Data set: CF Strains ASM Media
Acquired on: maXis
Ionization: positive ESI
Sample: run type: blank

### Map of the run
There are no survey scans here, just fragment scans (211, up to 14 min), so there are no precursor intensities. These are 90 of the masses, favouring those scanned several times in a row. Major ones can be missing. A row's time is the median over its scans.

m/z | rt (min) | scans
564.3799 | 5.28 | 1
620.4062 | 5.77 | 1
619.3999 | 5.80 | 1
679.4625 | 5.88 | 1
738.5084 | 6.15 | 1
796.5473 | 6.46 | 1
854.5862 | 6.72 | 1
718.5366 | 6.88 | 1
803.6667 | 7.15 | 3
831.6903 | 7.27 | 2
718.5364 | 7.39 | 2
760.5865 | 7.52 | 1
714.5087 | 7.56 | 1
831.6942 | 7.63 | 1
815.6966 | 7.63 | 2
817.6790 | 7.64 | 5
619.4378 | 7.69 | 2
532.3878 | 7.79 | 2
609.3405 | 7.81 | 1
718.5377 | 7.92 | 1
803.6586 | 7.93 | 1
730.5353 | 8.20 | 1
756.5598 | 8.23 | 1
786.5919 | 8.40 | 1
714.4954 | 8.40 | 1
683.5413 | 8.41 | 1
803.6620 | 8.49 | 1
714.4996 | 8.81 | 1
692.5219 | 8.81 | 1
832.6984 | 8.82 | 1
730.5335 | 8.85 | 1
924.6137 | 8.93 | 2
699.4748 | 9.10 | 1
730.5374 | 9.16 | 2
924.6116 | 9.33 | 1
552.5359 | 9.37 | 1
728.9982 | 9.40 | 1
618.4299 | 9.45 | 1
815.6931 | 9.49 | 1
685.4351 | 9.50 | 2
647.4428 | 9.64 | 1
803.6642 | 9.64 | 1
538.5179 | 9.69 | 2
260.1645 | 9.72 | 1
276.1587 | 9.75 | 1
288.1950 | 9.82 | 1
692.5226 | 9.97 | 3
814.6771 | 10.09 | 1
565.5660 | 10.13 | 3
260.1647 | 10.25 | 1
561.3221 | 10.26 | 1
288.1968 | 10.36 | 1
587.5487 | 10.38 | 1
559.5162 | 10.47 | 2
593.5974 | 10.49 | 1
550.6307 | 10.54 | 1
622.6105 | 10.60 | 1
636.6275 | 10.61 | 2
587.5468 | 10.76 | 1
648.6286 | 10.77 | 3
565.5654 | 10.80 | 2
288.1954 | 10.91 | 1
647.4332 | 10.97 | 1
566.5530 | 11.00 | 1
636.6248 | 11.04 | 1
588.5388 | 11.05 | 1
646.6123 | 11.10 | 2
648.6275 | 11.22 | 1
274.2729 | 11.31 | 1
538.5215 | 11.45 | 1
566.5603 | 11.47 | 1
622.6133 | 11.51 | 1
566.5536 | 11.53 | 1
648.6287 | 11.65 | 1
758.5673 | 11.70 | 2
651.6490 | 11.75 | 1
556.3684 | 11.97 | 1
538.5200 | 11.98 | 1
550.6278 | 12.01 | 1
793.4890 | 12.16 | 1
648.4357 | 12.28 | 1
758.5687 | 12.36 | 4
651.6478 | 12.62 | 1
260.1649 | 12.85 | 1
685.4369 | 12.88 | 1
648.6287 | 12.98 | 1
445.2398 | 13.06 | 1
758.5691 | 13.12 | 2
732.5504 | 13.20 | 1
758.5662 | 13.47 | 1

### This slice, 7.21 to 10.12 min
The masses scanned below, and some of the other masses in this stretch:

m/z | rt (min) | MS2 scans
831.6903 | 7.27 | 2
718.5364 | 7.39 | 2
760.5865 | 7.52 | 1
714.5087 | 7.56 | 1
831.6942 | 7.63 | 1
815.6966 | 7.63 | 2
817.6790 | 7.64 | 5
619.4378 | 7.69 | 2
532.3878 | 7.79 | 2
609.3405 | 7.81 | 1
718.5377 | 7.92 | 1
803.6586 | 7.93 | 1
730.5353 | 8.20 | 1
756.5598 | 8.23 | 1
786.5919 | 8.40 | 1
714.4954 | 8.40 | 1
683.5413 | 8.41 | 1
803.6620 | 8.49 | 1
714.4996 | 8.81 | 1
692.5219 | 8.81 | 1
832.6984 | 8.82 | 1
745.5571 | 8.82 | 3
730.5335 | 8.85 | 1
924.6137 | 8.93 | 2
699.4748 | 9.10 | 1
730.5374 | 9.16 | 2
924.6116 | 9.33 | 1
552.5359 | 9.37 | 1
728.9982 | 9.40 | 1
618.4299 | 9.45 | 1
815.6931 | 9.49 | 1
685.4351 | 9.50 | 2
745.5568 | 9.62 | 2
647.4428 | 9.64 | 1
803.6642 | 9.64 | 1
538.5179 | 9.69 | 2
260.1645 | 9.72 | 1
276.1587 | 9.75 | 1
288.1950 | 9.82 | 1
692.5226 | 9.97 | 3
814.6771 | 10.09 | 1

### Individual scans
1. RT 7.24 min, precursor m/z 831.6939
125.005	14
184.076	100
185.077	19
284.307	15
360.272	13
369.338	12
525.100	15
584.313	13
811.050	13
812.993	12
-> Tentative composition C47H96N2O7P+.
Fragment ions:
- 184.076 C12H10NO+

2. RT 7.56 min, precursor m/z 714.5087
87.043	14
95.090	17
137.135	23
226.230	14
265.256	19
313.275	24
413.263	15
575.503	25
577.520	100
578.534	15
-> By mass alone: 87.043 C4H7O2+.

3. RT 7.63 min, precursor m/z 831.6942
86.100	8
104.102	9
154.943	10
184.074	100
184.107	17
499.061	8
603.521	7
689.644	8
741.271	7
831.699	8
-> Tentative composition C47H96N2O7P+. Confidence 0.74. Likely class: Glycerophospholipids.
Fragment ions:
- 184.074 C5H15NO4P+
- 831.699 C47H96N2O7P+ precursor

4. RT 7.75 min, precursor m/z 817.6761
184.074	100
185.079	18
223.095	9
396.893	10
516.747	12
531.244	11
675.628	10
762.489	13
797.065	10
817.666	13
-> A weak lead: PC O-38:2, C46H90NO7P, [M+NH4]+. This scan alone may not settle the call. Confidence 0.69.
Fragment ions:
- 184.074 C5H15NO4P+
- 223.095 C12H15O4+

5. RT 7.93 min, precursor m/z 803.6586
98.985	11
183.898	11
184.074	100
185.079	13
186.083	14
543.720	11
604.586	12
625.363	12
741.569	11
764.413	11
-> Tentative composition C45H92N2O7P+.
Fragment ions:
- 98.985 H4O4P+
- 184.074 C5H15NO4P+
- 604.586 C43H74N+

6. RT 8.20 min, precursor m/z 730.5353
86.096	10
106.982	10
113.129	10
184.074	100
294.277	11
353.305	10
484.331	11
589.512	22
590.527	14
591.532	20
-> Tentative composition C40H77NO8P+. Confidence 0.74. Likely class: Glycerophospholipids.
Fragment ions:
- 86.096 C5H12N+
- 184.074 C5H15NO4P+
- 294.277 C19H36NO+
- 353.305 C22H41O3+
- 590.527 C34H73NO4P+

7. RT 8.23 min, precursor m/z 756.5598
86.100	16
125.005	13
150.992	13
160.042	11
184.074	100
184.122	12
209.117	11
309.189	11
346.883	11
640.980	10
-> A weak lead: PC 34:3, C42H78NO8P, [M+H]+. This scan alone may not settle the call. Confidence 0.65.
Fragment ions:
- 209.117 C12H17O3+

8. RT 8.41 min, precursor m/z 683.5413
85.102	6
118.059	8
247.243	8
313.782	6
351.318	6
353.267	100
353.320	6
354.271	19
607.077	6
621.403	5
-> Ion formula C38H76NaO8+; adduct and structure open. This scan alone may not settle the call. Confidence 0.95.
Fragment ions:
- 85.102 C6H13+
- 247.243 C18H31+

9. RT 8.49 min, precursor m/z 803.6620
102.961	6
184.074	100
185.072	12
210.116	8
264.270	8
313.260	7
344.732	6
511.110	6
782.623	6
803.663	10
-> Tentative composition C45H92N2O7P+. Confidence 0.71.
Fragment ions:
- 264.270 C18H34N+
- 803.663 C45H92N2O7P+ precursor

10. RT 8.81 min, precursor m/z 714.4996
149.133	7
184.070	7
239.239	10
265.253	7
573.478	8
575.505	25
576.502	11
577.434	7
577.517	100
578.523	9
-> Tentative composition C37H74NNaO8P+. Another ion of the same compound would help confirm this. Confidence 0.77.
Fragment ions:
- 149.133 C11H17+
- 239.239 C16H31O+
- 265.253 C18H33O+
- 576.502 C36H66NO4+
- 577.517 C35H70NaO4+

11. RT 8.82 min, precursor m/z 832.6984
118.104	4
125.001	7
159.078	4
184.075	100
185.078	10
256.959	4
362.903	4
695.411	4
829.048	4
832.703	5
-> Tentative composition C47H96N2O7P+.

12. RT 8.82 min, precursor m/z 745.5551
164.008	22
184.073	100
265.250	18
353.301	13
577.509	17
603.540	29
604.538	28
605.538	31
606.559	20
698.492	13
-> Tentative composition C40H78N2O8P+. This scan alone may not settle the call. Confidence 0.56.
Fragment ions:
- 184.073 C5H15NO4P+

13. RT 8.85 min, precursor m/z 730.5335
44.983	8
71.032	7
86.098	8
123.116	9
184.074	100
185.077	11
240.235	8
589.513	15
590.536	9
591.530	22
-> Tentative composition C40H77NO8P+. Confidence 0.74.
Fragment ions:
- 123.116 C9H15+
- 184.074 C5H15NO4P+

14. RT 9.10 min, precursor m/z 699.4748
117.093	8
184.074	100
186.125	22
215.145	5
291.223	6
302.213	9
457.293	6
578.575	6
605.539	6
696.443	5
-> Tentative composition C37H68N2O8P+.
Fragment ions:
- 215.145 C15H19O+
- 302.213 C19H28NO2+

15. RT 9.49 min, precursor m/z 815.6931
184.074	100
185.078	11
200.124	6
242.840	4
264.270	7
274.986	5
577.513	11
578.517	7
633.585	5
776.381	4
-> Tentative composition C47H96N2O6P+. This scan alone may not settle the call. Confidence 0.59.
Fragment ions:
- 184.074 C5H15NO4P+
- 264.270 C18H34N+

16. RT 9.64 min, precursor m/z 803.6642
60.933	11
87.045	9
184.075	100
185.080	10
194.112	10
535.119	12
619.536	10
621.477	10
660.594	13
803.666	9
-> Probably SM 40:1;O3, C45H91N2O7P, as [M+H]+. Confidence 0.74.
Fragment ions:
- 87.045 C4H7O2+
- 184.075 C12H10NO+
- 660.594 C42H78NO4+
- 803.666 C45H92N2O7P+ precursor

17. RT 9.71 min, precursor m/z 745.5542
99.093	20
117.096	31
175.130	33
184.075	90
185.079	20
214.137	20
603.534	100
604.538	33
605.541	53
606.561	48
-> Tentative composition C40H78N2O8P+. This scan alone may not settle the call. Confidence 0.58.
Fragment ions:
- 184.075 C12H10NO+

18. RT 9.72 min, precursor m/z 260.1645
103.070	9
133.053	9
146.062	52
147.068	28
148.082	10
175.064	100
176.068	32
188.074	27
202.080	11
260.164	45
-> Ion C16H22NO2+, likely [M+H]+ of C16H21NO2; structure open. Confidence 0.86. Likely class: Quinolines and derivatives.
Ranked candidates for C16H21NO2 [M+H]+:
- 2-heptyl-3-hydroxy-4(1H)-Quinolone, CCCCCCCc1nc2ccccc2c(O)c1O: 0.31
- other: 0.69

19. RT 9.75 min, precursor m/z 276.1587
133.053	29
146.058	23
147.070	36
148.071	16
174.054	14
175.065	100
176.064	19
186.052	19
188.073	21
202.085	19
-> Ion C16H22NO3+, likely [M+H]+ of C16H21NO3; structure open. Much of the strong signal is not assigned to this ion.

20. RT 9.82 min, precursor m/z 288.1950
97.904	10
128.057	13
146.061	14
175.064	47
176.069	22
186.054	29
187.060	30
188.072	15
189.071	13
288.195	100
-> Tentative composition C18H26NO2+.

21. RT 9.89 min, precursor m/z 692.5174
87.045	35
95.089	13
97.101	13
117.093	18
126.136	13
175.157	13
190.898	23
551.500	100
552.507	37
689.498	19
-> Ion formula C37H75NO8P+; adduct and structure open. This scan alone may not settle the call.

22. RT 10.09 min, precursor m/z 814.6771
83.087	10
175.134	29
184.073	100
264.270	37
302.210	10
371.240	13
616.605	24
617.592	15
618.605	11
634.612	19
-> Mass differences fit C6H12O6 to 634.612.

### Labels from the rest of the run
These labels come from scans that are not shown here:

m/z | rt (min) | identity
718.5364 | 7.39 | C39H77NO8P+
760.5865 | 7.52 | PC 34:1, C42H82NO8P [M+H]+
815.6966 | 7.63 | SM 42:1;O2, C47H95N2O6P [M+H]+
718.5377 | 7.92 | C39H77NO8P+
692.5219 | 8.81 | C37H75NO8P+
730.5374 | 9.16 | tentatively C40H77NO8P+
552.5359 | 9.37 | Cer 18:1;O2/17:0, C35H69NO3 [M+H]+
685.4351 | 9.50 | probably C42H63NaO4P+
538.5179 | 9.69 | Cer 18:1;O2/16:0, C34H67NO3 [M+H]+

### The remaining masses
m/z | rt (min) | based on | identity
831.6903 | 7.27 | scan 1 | tentatively C47H96N2O7P+
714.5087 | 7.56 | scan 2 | unknown
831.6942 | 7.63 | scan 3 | tentatively C47H96N2O7P+
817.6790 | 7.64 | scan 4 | tentatively PC O-38:2, C46H90NO7P [M+NH4]+
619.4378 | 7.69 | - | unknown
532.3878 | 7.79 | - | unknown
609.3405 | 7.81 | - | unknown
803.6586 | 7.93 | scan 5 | tentatively C45H92N2O7P+
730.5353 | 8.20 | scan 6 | tentatively C40H77NO8P+
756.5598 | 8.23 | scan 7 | tentatively PC 34:3, C42H78NO8P [M+H]+
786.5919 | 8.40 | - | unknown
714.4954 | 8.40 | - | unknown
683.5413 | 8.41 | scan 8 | probably C38H76NaO8+
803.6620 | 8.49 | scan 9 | tentatively C45H92N2O7P+
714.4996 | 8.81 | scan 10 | tentatively C37H74NNaO8P+
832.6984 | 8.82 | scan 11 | perhaps an isotope peak of C47H96N2O7P+
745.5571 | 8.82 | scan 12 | tentatively C40H78N2O8P+
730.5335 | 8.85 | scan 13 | tentatively C40H77NO8P+
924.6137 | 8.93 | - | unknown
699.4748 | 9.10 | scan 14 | tentatively C37H68N2O8P+
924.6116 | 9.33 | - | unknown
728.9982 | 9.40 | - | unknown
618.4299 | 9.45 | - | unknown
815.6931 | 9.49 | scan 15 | tentatively C47H96N2O6P+
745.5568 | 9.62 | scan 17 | tentatively C40H78N2O8P+
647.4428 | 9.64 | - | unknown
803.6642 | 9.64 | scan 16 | likely SM 40:1;O3, C45H91N2O7P [M+H]+
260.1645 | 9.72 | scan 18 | probably C16H21NO2 [M+H]+
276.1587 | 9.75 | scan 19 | probably C16H21NO3 [M+H]+ (the spectrum may be mixed)
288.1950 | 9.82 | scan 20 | tentatively C18H26NO2+
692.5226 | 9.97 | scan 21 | probably C37H75NO8P+
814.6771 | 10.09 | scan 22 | unknown